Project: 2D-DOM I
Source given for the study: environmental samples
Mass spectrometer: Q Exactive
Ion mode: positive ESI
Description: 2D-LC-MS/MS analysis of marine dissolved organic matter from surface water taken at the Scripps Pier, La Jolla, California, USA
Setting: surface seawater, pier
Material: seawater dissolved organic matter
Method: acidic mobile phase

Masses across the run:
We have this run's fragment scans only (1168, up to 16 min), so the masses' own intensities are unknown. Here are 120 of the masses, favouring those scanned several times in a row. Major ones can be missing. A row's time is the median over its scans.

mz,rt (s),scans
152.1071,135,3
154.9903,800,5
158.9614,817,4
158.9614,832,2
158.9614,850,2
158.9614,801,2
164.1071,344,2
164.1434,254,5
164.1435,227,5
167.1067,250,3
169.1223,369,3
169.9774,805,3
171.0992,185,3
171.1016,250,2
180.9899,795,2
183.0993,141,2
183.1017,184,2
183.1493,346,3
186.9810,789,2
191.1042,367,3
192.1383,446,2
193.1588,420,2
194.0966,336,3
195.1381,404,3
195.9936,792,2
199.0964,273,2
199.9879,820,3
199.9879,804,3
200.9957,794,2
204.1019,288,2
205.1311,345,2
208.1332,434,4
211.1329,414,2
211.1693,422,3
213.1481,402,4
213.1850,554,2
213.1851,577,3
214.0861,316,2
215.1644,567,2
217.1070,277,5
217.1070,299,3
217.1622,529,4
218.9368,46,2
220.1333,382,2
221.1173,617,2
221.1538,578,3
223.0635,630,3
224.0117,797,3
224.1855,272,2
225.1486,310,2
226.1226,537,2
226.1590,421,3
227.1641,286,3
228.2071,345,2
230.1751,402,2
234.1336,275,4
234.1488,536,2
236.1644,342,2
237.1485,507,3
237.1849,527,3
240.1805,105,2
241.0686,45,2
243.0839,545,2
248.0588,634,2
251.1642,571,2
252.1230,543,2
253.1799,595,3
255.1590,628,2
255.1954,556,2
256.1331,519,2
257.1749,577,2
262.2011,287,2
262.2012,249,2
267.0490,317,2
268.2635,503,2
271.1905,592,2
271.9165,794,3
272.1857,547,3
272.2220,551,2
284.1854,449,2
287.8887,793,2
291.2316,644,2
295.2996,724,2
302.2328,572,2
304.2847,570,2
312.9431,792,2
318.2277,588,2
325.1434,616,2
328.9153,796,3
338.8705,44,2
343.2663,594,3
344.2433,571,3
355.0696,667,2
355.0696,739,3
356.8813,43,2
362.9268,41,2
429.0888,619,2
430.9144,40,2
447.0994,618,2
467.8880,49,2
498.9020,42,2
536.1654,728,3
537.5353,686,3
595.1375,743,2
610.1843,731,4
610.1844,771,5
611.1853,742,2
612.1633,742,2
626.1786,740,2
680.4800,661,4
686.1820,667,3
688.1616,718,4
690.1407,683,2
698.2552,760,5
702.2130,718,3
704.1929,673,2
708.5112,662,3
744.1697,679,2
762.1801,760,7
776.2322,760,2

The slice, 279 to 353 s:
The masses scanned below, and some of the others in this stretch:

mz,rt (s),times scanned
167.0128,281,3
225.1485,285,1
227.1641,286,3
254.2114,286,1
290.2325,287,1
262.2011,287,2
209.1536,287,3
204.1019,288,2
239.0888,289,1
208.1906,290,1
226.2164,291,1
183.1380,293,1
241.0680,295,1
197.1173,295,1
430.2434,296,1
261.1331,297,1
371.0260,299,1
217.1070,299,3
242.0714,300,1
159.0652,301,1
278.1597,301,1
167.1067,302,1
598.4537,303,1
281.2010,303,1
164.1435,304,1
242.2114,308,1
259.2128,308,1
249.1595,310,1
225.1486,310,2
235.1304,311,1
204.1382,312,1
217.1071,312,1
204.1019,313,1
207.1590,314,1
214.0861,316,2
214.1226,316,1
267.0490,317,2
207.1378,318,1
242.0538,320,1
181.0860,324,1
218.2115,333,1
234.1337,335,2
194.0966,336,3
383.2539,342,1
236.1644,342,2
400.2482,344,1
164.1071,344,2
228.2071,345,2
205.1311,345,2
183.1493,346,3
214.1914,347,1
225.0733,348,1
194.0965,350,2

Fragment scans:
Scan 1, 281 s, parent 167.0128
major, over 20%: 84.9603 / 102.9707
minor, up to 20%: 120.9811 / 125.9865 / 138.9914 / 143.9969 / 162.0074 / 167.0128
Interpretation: Reads as inorganic or metal-containing ion. Estimated probability 0.80.

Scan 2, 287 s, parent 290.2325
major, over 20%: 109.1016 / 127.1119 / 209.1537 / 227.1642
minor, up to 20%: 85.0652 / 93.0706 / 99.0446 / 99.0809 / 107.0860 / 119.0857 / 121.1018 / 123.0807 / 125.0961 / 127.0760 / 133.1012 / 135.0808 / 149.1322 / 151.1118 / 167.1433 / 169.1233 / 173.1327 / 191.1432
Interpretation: Tentative composition C15H32NO4+. Estimated probability 0.85.
Peaks:
  107.0860 C8H11+
  109.1016 C8H13+
  123.0807 C8H11O+
  127.1119 C8H15O+
  133.1012 C10H13+
  149.1322 C11H17+
  151.1118 C10H15O+
  173.1327 C13H17+
  191.1432 C13H19O+
  209.1537 C13H21O2+
  227.1642 C13H23O3+

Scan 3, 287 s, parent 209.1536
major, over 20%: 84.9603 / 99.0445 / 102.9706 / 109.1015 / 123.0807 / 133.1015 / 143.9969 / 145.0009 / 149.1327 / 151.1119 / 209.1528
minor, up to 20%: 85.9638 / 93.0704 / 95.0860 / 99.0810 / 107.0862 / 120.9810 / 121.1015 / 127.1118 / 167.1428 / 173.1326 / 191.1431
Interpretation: Ion C13H21O2+, likely [M+H]+ of C13H20O2; structure open. A better scan would help confirm this. Estimated probability 0.75.
Peaks:
  93.0704 C7H9+
  95.0860 C7H11+
  99.0445 C5H7O2+
  99.0810 C6H11O+
  107.0862 C8H11+
  109.1015 C8H13+
  121.1015 C9H13+
  123.0807 C8H11O+
  127.1118 C8H15O+
  133.1015 C10H13+
  149.1327 C11H17+
  151.1119 C10H15O+
  167.1428 C11H19O+
  173.1326 C13H17+
  191.1431 C13H19O+
  209.1528 C13H21O2+ (precursor)
Chance of each structure for C13H20O2 [M+H]+:
  0.09 CC(=O)C=CC12OC1(C)CCCC2(C)C
  0.05 CC(=O)C=CC1C(C)=CC(O)CC1(C)C
  0.86 something else

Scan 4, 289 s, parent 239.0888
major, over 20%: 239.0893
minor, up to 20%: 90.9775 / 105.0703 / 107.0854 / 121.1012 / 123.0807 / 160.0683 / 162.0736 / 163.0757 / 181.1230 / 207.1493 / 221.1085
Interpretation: Tentative composition C10H16NaO5+. Another ion of the same compound would help confirm this. Estimated probability 0.80.
Peaks:
  105.0703 C8H9+
  107.0854 C8H11+
  121.1012 C9H13+
  123.0807 C8H11O+
  163.0757 C10H11O2+
  239.0893 C10H16NaO5+ (precursor)

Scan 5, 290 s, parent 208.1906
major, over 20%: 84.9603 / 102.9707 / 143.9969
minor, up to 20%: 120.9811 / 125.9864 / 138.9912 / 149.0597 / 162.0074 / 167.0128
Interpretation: Tentative composition C10H26NO3+. This spectrum alone may not be enough to confirm it. Much of the strong signal is not assigned to this ion.

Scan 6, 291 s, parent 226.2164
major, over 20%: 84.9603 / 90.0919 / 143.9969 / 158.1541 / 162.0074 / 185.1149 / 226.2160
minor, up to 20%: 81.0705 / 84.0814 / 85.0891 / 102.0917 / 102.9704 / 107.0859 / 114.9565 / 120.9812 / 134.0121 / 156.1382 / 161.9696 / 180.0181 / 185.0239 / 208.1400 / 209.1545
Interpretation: Composition C14H28NO+; not identified further. A better scan would help confirm this. Much of the strong signal is not assigned to this ion.

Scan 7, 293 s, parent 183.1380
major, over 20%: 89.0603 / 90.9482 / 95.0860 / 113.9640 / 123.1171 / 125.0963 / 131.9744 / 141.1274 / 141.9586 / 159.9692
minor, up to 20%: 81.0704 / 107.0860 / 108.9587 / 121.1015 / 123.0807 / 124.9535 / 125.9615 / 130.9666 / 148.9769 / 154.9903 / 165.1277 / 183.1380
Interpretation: Ion C11H19O2+, likely [M+H]+ of C11H18O2; structure open. Estimated probability 0.82.
Peaks:
  81.0704 C6H9+
  95.0860 C7H11+
  107.0860 C8H11+
  121.1015 C9H13+
  123.0807 C8H11O+
  123.1171 C9H15+
  125.0963 C8H13O+
  141.1274 C9H17O+
  165.1277 C11H17O+
  183.1380 C11H19O2+ (precursor)

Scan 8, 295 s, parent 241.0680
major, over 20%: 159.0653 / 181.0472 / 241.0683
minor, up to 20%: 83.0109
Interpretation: Tentatively triacetin, CC(=O)OCC(COC(C)=O)OC(C)=O (C9H14O6, [M+Na]+). Estimated probability 0.62. Likely class: Glycerolipids.
Peaks:
  159.0653 C7H11O4+
  181.0472 C7H10NaO4+
  241.0683 C9H14NaO6+ (precursor)
Chance of each structure for C9H14O6 [M+Na]+:
  0.62 triacetin, CC(=O)OCC(COC(C)=O)OC(C)=O
  0.38 something else

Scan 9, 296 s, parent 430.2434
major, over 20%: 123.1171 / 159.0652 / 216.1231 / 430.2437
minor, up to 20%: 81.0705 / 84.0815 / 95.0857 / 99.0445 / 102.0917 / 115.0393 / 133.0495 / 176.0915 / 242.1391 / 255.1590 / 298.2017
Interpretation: Likely COC(=O)CCC(=O)OCCN1C(C)(C)CC(OC(=O)CCC(=O)OC)CC1(C)C (C21H35NO8, [M+H]+). Estimated probability 0.78. Likely class: Carboxylic acids and derivatives.
Peaks:
  81.0705 C6H9+
  84.0815 C5H10N+ tetrahydropyridinium (piperidine type)
  99.0445 C5H7O2+
  102.0917 C5H12NO+
  115.0393 C5H7O3+ (piece *C(=O)CCC(=O)OC)
  123.1171 C9H15+
  159.0652 C7H11O4+ (piece *CCOC(=O)CCC(=O)OC)
  176.0915 C7H14NO4+
  216.1231 C10H18NO4+
  242.1391 C12H20NO4+
  430.2437 C21H36NO8+ (precursor)
Chance of each structure for C21H35NO8 [M+H]+:
  0.78 COC(=O)CCC(=O)OCCN1C(C)(C)CC(OC(=O)CCC(=O)OC)CC1(C)C
  0.22 something else

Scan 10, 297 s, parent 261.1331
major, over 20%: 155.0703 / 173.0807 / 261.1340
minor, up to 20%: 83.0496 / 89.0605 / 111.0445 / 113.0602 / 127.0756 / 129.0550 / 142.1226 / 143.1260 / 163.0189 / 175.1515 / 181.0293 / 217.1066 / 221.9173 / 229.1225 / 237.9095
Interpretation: Likely magnesium adduct ion: MgC12H19N3O2+. Estimated probability 0.65.

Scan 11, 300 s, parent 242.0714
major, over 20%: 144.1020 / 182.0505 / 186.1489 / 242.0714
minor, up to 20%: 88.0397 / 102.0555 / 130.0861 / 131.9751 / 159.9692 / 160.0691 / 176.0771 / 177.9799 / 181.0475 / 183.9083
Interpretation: Tentative composition C9H14NaO6+. What was isolated is the M+1 isotope of that ion.

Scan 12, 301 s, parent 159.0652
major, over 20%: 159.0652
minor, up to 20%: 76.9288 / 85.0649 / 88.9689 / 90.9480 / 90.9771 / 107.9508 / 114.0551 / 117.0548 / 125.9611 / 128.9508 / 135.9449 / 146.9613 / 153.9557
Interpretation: Tentative composition C7H11O4+. A better scan would help confirm this.

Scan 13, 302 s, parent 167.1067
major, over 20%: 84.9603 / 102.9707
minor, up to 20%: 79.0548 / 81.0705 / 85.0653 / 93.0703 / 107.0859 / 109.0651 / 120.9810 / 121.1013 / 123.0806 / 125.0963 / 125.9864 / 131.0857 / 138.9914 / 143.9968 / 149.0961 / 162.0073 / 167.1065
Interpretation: Tentative composition C10H15O2+. Much of the strong signal is not assigned to this ion.

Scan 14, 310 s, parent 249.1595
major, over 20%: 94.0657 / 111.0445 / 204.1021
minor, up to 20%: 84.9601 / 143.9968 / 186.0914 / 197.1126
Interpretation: Tentative composition C14H21N2O2+. Estimated probability 0.68.
Peaks:
  94.0657 C6H8N+
  111.0445 C6H7O2+
  186.0914 C12H12NO+
  204.1021 C12H14NO2+

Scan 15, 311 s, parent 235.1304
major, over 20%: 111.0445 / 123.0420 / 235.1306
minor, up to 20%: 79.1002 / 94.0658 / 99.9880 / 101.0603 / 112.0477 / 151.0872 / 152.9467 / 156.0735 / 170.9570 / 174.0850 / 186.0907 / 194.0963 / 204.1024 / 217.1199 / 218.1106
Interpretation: Ion C12H20NaO3+, likely [M+Na]+ of C12H20O3; structure open. Estimated probability 0.76.
Peaks:
  101.0603 C5H9O2+
  111.0445 C6H7O2+
  123.0420 C5H8NaO2+
  217.1199 C12H18NaO2+
  235.1306 C12H20NaO3+ (precursor)

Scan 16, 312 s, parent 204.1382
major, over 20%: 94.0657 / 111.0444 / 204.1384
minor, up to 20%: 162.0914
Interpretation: Tentative composition C13H18NO+. Much of the strong signal is not assigned to this ion.

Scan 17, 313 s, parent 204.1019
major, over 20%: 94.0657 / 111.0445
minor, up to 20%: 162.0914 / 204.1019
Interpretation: Ion C12H14NO2+, likely [M+H]+ of C12H13NO2; structure open. Estimated probability 0.89.
Peaks:
  94.0657 C6H8N+
  111.0445 C6H7O2+
  162.0914 C10H12NO+
  204.1019 C12H14NO2+ (precursor)

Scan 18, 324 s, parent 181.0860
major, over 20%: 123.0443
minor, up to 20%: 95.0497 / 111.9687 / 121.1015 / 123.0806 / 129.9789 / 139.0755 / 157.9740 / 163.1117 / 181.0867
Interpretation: Ion C10H13O3+, likely [M+H]+ of C10H12O3; structure open. Estimated probability 0.77.
Peaks:
  95.0497 C6H7O+
  123.0443 C7H7O2+
  123.0806 C8H11O+
  181.0867 C10H13O3+ (precursor)

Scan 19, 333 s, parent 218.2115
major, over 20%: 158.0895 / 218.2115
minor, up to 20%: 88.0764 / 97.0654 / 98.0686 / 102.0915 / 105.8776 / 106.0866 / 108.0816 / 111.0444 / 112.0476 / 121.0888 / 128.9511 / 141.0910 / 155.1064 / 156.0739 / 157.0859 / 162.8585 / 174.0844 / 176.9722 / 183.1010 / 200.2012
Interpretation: Composition C12H28NO2+; not identified further.

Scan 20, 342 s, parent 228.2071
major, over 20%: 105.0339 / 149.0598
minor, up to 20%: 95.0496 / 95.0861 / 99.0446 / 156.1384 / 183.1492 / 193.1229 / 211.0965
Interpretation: Tentative composition C12H26N3O+. A better scan would help confirm this. Much of the strong signal is not assigned to this ion.

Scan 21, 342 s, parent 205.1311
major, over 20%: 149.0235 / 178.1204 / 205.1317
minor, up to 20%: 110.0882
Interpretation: Composition C10H18N2NaO+; not identified further. A better scan would help confirm this.

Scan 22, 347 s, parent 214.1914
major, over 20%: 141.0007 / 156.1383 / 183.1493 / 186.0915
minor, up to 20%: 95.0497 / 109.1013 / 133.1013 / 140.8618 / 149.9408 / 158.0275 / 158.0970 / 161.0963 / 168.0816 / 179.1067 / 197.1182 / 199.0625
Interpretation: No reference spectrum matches. Formula: undetermined. Mass differences fit CH5N to 183.1493. Fragments with one fitting formula: 156.1383 C9H18NO+.

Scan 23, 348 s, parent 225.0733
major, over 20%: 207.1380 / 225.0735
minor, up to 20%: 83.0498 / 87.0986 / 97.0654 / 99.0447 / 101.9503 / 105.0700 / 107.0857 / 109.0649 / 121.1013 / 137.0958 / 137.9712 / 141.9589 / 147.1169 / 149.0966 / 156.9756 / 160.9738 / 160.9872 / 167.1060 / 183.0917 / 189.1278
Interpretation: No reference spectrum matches. Formula: undetermined. Fragments with one fitting formula: 109.0649 C7H9O+, 99.0447 C5H7O2+, 97.0654 C6H9O+, 83.0498 C5H7O+.

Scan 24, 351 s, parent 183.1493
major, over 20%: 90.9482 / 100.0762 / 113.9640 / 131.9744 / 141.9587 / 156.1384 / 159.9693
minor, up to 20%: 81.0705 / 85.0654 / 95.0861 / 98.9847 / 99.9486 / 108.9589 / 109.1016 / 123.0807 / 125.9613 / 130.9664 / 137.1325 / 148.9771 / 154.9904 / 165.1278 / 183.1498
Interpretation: Tentative composition C10H19N2O+. A better scan would help confirm this. Much of the strong signal is not assigned to this ion.

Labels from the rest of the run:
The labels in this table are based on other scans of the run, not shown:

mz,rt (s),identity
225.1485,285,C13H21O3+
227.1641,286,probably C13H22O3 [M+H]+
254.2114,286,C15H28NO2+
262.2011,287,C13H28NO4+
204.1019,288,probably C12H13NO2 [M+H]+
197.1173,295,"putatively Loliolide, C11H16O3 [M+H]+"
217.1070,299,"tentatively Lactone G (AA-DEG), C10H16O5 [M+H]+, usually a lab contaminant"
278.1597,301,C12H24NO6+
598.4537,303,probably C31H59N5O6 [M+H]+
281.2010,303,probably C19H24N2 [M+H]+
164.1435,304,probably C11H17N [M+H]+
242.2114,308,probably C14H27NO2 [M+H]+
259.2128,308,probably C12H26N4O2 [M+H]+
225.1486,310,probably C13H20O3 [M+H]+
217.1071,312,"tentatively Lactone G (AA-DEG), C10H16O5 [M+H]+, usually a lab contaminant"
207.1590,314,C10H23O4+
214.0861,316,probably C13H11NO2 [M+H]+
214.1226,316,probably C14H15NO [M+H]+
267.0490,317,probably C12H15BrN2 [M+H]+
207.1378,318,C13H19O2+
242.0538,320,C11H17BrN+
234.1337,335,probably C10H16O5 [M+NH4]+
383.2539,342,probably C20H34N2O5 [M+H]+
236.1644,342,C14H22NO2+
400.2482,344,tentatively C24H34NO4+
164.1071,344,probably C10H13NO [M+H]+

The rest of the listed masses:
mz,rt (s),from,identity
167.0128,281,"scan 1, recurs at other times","probably an inorganic or metal-containing ion (perhaps background, or a peak's tail)"
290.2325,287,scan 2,tentatively C15H32NO4+
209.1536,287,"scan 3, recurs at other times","probably C13H20O2 [M+H]+ (perhaps background, or a peak's tail)"
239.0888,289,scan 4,tentatively C10H16NaO5+
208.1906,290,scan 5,tentatively C10H26NO3+ (the spectrum may be mixed)
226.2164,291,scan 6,probably C14H28NO+ (the spectrum may be mixed)
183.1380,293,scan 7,probably C11H18O2 [M+H]+
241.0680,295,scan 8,"tentatively triacetin, C9H14O6 [M+Na]+"
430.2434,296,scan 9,"likely COC(=O)CCC(=O)OCCN1C(C)(C)CC(OC(=O)CCC(=O)OC)CC1(C)C, C21H35NO8 [M+H]+, usually a lab contaminant"
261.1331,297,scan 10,probably a magnesium adduct ion
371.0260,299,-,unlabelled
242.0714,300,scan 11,perhaps an isotope peak of C9H14NaO6+
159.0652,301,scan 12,tentatively C7H11O4+
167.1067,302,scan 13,tentatively C10H15O2+ (the spectrum may be mixed)
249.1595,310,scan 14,tentatively C14H21N2O2+
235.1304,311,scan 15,probably C12H20O3 [M+Na]+
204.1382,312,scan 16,tentatively C13H18NO+ (the spectrum may be mixed)
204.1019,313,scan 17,probably C12H13NO2 [M+H]+
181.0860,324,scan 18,probably C10H12O3 [M+H]+
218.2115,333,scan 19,probably C12H28NO2+
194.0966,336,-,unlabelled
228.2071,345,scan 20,tentatively C12H26N3O+ (the spectrum may be mixed)
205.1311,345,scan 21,probably C10H18N2NaO+
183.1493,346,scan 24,tentatively C10H19N2O+ (the spectrum may be mixed)
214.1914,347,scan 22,unlabelled
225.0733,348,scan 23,unlabelled
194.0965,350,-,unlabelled